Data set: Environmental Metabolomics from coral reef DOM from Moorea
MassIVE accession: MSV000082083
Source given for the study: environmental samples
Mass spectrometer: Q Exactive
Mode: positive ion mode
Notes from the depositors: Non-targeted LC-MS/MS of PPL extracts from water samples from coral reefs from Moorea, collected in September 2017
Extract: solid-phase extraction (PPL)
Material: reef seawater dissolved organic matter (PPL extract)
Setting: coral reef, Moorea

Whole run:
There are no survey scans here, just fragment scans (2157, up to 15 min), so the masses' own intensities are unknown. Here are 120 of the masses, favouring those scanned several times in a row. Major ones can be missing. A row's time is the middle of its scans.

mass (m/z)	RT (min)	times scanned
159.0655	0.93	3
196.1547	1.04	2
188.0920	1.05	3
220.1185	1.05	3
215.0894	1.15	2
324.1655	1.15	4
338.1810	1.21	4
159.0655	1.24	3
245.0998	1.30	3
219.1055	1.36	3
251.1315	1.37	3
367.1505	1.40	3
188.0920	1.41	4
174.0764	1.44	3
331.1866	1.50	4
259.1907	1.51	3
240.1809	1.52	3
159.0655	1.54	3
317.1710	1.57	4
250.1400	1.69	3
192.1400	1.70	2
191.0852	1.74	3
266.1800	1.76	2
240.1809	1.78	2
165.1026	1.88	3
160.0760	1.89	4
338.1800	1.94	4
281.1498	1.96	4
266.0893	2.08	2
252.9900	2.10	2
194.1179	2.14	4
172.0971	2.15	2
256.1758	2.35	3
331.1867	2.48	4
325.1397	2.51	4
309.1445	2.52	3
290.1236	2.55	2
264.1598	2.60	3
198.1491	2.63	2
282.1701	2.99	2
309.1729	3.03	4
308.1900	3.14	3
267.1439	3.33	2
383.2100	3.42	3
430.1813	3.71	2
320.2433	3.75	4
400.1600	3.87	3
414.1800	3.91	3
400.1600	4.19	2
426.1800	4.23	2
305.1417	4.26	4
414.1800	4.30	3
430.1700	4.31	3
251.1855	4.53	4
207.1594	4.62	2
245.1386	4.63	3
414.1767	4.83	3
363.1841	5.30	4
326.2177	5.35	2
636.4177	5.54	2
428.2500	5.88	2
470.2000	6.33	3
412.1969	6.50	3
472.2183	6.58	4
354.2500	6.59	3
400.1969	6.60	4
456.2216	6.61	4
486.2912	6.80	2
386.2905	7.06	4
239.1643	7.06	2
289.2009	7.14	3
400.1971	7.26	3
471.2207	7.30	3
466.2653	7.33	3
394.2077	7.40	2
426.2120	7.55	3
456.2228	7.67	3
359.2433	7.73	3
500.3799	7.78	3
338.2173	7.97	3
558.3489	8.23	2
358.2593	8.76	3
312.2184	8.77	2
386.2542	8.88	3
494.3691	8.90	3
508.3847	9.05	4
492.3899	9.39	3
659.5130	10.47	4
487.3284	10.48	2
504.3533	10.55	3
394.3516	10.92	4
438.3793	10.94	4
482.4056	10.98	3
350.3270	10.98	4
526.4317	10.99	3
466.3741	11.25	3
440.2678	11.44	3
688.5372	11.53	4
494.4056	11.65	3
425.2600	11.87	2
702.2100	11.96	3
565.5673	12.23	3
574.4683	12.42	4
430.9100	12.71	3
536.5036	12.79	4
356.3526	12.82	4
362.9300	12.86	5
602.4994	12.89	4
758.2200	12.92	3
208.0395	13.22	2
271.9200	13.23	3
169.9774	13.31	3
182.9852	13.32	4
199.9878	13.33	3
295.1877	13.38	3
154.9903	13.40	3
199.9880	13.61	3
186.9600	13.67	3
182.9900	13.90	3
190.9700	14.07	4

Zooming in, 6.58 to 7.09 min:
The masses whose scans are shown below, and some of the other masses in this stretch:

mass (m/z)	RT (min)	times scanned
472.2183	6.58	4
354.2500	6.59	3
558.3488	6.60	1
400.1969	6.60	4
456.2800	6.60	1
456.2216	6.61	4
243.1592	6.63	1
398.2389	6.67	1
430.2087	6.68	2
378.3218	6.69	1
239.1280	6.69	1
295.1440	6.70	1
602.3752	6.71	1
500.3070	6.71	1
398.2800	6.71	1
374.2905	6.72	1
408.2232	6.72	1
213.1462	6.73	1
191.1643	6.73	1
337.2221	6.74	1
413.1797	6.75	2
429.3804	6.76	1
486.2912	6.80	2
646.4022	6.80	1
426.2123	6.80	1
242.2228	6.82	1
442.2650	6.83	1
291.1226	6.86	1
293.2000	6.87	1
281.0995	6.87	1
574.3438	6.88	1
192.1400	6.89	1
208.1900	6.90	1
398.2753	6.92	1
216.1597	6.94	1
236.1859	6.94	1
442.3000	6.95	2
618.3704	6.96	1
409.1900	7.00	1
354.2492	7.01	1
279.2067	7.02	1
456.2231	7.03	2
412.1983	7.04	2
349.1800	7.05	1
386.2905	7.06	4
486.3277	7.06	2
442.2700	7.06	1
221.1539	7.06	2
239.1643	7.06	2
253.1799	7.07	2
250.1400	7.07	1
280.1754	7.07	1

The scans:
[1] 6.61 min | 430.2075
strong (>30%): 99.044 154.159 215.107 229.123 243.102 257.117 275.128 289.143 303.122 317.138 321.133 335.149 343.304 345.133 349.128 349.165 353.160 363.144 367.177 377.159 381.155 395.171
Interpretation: Composition C20H32NO9+; not identified further.
Assigned peaks: 395.171 C20H27O8+; 381.155 C19H25O8+; 377.159 C20H25O7+; 367.177 C19H27O7+; 363.144 C19H23O7+; 353.160 C18H25O7+; 349.165 C19H25O6+; 349.128 C18H21O7+; 345.133 C19H21O6+; 335.149 C18H23O6+; 321.133 C17H21O6+; 317.138 C18H21O5+; 303.122 C17H19O5+; 289.143 C17H21O4+; 229.123 C15H17O2+; 215.107 C14H15O2+; 154.159 C10H20N+; 99.044 C5H7O2+

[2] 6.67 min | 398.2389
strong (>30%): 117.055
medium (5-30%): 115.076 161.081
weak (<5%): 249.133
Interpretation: Tentatively C=COCCOCCOCCOCCOCCOCCOCC(=O)OC (C17H32O9, [M+NH4]+).
Assigned peaks: 161.081 C7H13O4+; 117.055 C5H9O3+; 115.076 C6H11O2+
Structure candidates for C17H32O9 [M+NH4]+, most likely first: C=COCCOCCOCCOCCOCCOCCOCC(=O)OC: 0.51; CCCC(=O)OCCOCCOCCOCCOCCOCC(=O)OC: 0.05; COC(=O)COCCOCCOCCOCCOCC(=O)OC(C)(C)C: 0.04; C=COCCOCCOCCOCCOCCOCCOCCC(=O)O: 0.03; none of these: 0.37

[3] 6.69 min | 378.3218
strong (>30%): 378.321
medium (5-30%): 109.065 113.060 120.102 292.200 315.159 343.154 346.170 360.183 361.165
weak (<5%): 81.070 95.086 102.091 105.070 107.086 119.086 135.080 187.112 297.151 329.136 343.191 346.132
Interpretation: Ion formula probably C20H44NO5+. The call may need more than this one scan.

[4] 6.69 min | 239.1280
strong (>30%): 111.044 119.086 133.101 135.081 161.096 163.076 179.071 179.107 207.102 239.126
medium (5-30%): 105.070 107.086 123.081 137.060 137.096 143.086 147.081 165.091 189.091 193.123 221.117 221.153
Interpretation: Composition C13H19O4+; not identified further.
Assigned peaks: 239.126 C13H19O4+ precursor; 221.117 C13H17O3+; 207.102 C12H15O3+; 193.123 C12H17O2+; 189.091 C12H13O2+; 179.107 C11H15O2+; 179.071 C10H11O3+; 165.091 C10H13O2+; 163.076 C10H11O2+; 161.096 C11H13O+; 147.081 C10H11O+; 143.086 C11H11+; 137.096 C9H13O+; 137.060 C8H9O2+; 135.081 C9H11O+; 133.101 C10H13+; 123.081 C8H11O+; 119.086 C9H11+; 111.044 C6H7O2+; 107.086 C8H11+; 105.070 C8H9+

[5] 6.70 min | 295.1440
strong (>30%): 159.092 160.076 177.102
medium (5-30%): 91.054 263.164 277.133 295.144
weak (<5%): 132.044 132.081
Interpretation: Ion C18H19N2O2+, likely [M+H]+ of C18H18N2O2; structure open.
Assigned peaks: 295.144 C18H19N2O2+ precursor; 277.133 C18H17N2O+; 177.102 C10H13N2O+; 160.076 C10H10NO+; 159.092 C10H11N2+; 132.081 C9H10N+; 91.054 C7H7+
Structure candidates for C18H18N2O2 [M+H]+, most likely first: O=C(Cc1ccccc1)NCCc1c[nH]c2ccc(O)cc12 (in silico): 0.06; N-[2-(2-oxo-1,3-dihydroindol-3-yl)ethyl]-2-phenylacetamide, O=C(Cc1ccccc1)NCCC1C(=O)Nc2ccccc21: 0.04; none of these: 0.90

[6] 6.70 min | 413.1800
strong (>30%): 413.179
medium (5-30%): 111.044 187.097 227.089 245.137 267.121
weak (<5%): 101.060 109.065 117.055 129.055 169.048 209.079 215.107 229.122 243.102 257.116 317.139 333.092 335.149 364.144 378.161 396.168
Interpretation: Ion C18H30NaO9+, likely [M+Na]+ of C18H30O9; structure open.
Assigned peaks: 413.179 C18H30NaO9+ precursor; 335.149 C18H23O6+; 317.139 C18H21O5+; 267.121 C12H20NaO5+; 243.102 C15H15O3+; 229.122 C15H17O2+; 227.089 C9H16NaO5+; 215.107 C14H15O2+; 209.079 C9H14NaO4+; 187.097 C9H15O4+; 169.048 C6H10NaO4+; 129.055 C6H9O3+; 117.055 C5H9O3+; 111.044 C6H7O2+; 109.065 C7H9O+; 101.060 C5H9O2+

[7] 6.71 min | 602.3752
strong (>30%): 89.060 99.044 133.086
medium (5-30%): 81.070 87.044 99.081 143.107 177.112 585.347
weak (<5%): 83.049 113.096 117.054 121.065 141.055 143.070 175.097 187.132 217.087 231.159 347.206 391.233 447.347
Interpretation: Ion C27H56NO13+, likely [M+NH4]+ of C27H52O13; structure open.
Assigned peaks: 585.347 C27H53O13+; 177.112 C8H17O4+; 143.107 C8H15O2+; 143.070 C7H11O3+; 133.086 C6H13O3+; 117.054 C5H9O3+; 99.081 C6H11O+; 99.044 C5H7O2+; 89.060 C4H9O2+; 87.044 C4H7O2+; 83.049 C5H7O+; 81.070 C6H9+

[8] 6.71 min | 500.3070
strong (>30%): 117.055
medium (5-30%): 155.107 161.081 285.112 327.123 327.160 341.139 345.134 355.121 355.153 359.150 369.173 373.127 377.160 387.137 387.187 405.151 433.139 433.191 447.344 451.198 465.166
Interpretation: Ion formula probably C22H46NO11+. Some main peaks are unassigned, so the spectrum may be mixed.

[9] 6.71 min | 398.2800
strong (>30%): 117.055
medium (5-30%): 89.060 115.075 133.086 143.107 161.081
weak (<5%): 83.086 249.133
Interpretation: Fragments with one fitting formula: 161.081 C7H13O4+, 143.107 C8H15O2+, 133.086 C6H13O3+, 117.055 C5H9O3+, 115.075 C6H11O2+, 89.060 C4H9O2+. Formula: undetermined. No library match.

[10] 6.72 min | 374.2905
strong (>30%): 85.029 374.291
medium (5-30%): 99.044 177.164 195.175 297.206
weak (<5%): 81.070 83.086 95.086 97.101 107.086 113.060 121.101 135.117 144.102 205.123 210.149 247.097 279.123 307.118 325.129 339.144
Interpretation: Lipid: CAR 13:0;O (C20H39NO5, [M+H]+).
Assigned peaks: 374.291 C20H40NO5+ precursor; 297.206 C17H29O4+; 195.175 C13H23O+; 177.164 C13H21+; 121.101 C9H13+; 99.044 C5H7O2+; 95.086 C7H11+; 85.029 C4H5O2+

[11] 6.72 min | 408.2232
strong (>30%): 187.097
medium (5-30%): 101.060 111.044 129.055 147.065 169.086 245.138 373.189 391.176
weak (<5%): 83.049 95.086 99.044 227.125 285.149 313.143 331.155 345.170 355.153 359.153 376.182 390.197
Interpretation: Comes out with scan 6, and the two masses fit one molecule, C18H30O9, as [M+Na]+ there and [M+NH4]+ here. The ion is then C18H34NO9+.
Assigned peaks: 245.138 C12H21O5+; 187.097 C9H15O4+; 169.086 C9H13O3+; 147.065 C6H11O4+; 129.055 C6H9O3+; 111.044 C6H7O2+; 101.060 C5H9O2+
Structure candidates for C18H30O9 [M+NH4]+, most likely first: CC(COC(=O)CCCCC(=O)O)OCC(C)OC(=O)CCCCC(=O)O: 0.19; CC(COCC(C)OC(=O)CCCCC(=O)O)OC(=O)CCCCC(=O)O (in silico): 0.08; none of these: 0.73

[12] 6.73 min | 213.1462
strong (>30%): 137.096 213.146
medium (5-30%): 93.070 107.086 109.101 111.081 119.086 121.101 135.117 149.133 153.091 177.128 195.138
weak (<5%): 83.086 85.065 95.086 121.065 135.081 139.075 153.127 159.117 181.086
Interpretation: Composition C10H22NaO3+; not identified further. Another ion of the same compound would help confirm this.

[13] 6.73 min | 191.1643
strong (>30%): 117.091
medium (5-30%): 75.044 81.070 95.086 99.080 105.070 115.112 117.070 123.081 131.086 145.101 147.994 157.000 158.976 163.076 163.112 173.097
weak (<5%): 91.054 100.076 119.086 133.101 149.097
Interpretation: Ion C10H23O3+, likely [M+H]+ of C10H22O3; structure open.
Assigned peaks: 117.091 C6H13O2+; 115.112 C7H15O+; 99.080 C6H11O+; 95.086 C7H11+; 81.070 C6H9+; 75.044 C3H7O2+

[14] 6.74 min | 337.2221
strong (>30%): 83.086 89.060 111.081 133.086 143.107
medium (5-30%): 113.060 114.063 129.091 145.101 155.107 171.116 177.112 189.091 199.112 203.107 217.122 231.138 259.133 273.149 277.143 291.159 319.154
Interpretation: Ion C16H33O7+, likely [M+H]+ of C16H32O7; structure open.
Assigned peaks: 177.112 C8H17O4+; 171.116 C13H15+; 155.107 C9H15O2+; 145.101 C11H13+; 143.107 C8H15O2+; 133.086 C6H13O3+; 129.091 C7H13O2+; 113.060 C6H9O2+; 111.081 C7H11O+; 89.060 C4H9O2+; 83.086 C6H11+

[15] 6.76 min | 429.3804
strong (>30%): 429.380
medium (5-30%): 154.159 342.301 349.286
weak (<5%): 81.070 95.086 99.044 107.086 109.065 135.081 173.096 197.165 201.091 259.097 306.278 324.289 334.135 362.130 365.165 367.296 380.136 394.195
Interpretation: Fragments with one fitting formula: 154.159 C10H20N+, 135.081 C9H11O+, 109.065 C7H9O+, 107.086 C8H11+, 99.044 C5H7O2+, 95.086 C7H11+, 81.070 C6H9+. Formula: undetermined. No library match.

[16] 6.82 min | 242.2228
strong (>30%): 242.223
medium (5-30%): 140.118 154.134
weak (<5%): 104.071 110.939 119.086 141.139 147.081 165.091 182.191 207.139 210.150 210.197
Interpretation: Ion C13H28N3O+, likely [M+H]+ of C13H27N3O; structure open.
Assigned peaks: 242.223 C13H28N3O+ precursor; 210.197 C12H24N3+; 182.191 C12H24N+; 154.134 C8H16N3+; 141.139 C8H17N2+; 140.118 C7H14N3+; 119.086 C9H11+

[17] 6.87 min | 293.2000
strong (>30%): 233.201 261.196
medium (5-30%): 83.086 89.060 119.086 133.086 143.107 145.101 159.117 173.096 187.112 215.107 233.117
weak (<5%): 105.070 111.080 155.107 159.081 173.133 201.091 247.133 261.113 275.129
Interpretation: Fragments with one fitting formula: 159.117 C12H15+, 145.101 C11H13+, 143.107 C8H15O2+, 119.086 C9H11+, 89.060 C4H9O2+, 83.086 C6H11+. Formula: undetermined. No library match.

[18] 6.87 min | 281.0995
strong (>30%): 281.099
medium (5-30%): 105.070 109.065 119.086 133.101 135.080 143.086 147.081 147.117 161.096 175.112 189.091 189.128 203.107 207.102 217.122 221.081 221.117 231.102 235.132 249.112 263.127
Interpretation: Ion C12H18NaO6+, likely [M+Na]+ of C12H18O6; structure open. This scan alone may not settle the call.
Assigned peaks: 281.099 C12H18NaO6+ precursor; 221.081 C12H13O4+; 207.102 C12H15O3+; 189.091 C12H13O2+; 161.096 C11H13O+; 147.081 C10H11O+; 143.086 C11H11+; 135.080 C9H11O+; 133.101 C10H13+; 119.086 C9H11+; 109.065 C7H9O+; 105.070 C8H9+

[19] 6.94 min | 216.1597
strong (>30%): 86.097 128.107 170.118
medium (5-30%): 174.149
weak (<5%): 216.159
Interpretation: C11H21NO3, seen as [M+H]+; assigned to Ethyl 3-(N-butylacetamido)propionate, CCCCN(CCC(=O)OCC)C(C)=O.
Assigned peaks: 216.159 C11H22NO3+ precursor; 174.149 C9H20NO2+; 170.118 C9H16NO2+; 128.107 C7H14NO+; 86.097 C5H12N+
Structure candidates for C11H21NO3 [M+H]+, most likely first: Ethyl 3-(N-butylacetamido)propionate, CCCCN(CCC(=O)OCC)C(C)=O: 0.96; none of these: 0.04

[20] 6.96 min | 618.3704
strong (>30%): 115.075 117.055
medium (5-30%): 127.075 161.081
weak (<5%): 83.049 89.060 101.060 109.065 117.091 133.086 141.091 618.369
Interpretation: Ion C27H56NO14+, likely [M+NH4]+ of C27H52O14; structure open.
Assigned peaks: 618.369 C27H56NO14+ precursor; 161.081 C7H13O4+; 133.086 C6H13O3+; 127.075 C7H11O2+; 117.055 C5H9O3+; 115.075 C6H11O2+; 101.060 C5H9O2+; 89.060 C4H9O2+
Structure candidates for C27H52O14 [M+NH4]+, most likely first: C=COCCOCCOCCOCCOCCOCCOCCOCCOCCOCCOCCOCC(=O)OC: 0.27; C=COCCOCCOCCOCCOCCOCCOCCOCCOCCOCCOCCOCCC(=O)O: 0.08; CCCC(=O)OCCOCCOCCOCCOCCOCCOCCOCCOCCOCCOCC(=O)OC: 0.05; none of these: 0.60

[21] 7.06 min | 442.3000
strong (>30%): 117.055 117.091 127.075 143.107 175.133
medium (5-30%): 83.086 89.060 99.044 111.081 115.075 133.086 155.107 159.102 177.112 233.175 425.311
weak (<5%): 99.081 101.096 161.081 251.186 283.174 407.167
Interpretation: Ion C20H44NO9+, likely [M+NH4]+ of C20H40O9; structure open.
Assigned peaks: 283.174 C12H27O7+; 251.186 C12H27O5+; 233.175 C12H25O4+; 177.112 C8H17O4+; 175.133 C9H19O3+; 161.081 C7H13O4+; 159.102 C8H15O3+; 155.107 C9H15O2+; 143.107 C8H15O2+; 133.086 C6H13O3+; 127.075 C7H11O2+; 117.091 C6H13O2+; 117.055 C5H9O3+; 115.075 C6H11O2+; 111.081 C7H11O+; 99.081 C6H11O+; 99.044 C5H7O2+; 89.060 C4H9O2+; 83.086 C6H11+

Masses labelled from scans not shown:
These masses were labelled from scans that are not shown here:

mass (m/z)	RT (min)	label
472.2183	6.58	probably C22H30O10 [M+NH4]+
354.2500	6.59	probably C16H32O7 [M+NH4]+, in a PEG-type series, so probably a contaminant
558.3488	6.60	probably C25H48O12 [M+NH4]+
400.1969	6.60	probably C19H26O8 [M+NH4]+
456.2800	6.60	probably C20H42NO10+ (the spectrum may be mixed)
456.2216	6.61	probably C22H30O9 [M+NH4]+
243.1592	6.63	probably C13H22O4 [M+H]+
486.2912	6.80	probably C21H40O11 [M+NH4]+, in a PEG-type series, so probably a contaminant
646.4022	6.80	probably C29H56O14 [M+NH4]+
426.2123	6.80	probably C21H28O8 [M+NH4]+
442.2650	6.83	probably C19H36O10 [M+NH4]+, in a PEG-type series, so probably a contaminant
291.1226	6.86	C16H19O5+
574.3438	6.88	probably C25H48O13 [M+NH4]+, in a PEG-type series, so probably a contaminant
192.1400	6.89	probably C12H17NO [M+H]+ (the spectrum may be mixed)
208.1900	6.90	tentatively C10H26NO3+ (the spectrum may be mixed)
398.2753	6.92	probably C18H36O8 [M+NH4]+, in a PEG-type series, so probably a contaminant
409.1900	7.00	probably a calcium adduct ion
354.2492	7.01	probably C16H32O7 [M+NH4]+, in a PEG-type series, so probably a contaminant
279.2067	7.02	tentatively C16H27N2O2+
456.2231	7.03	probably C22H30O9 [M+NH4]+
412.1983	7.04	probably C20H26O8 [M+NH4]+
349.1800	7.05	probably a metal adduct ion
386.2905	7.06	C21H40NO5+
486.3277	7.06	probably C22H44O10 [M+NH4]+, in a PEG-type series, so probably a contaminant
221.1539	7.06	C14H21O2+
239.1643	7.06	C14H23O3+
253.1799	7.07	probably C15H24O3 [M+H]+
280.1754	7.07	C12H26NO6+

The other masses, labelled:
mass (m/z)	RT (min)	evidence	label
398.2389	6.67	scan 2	tentatively C=COCCOCCOCCOCCOCCOCCOCC(=O)OC, C17H32O9 [M+NH4]+, usually a lab contaminant
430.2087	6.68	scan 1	C20H32NO9+
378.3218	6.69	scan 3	tentatively C20H44NO5+
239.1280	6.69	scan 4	C13H19O4+
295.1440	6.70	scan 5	probably C18H18N2O2 [M+H]+
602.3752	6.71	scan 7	probably C27H52O13 [M+NH4]+
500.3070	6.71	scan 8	tentatively C22H46NO11+ (the spectrum may be mixed)
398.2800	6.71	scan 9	unknown
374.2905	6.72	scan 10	CAR 13:0;O, C20H39NO5 [M+H]+
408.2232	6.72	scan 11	probably C18H30O9 [M+NH4]+
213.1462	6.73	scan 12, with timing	probably [M+Na]+ of the molecule that gives 191.1643 (C10H22O3)
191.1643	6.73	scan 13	probably C10H22O3 [M+H]+
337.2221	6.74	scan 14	probably C16H32O7 [M+H]+
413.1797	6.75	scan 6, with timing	probably [M+Na]+ of the molecule that gives 408.2232 (C18H30O9)
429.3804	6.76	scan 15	unknown
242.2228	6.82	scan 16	probably C13H27N3O [M+H]+
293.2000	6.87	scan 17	unknown
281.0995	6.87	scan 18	probably C12H18O6 [M+Na]+
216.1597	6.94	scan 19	Ethyl 3-(N-butylacetamido)propionate, C11H21NO3 [M+H]+
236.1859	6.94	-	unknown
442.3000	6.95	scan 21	probably C20H40O9 [M+NH4]+, in a PEG-type series, so probably a contaminant
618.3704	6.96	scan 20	probably C27H52O14 [M+NH4]+, in a PEG-type series, so probably a contaminant
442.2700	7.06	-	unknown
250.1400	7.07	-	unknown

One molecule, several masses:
- At 6.72 min, 2 masses probably come from one molecule, C18H30O9: 408.2232 [M+NH4]+ and 413.1797 [M+Na]+.
- At 6.73 min, 2 masses probably come from one molecule, C10H22O3: 191.1643 [M+H]+ and 213.1462 [M+Na]+.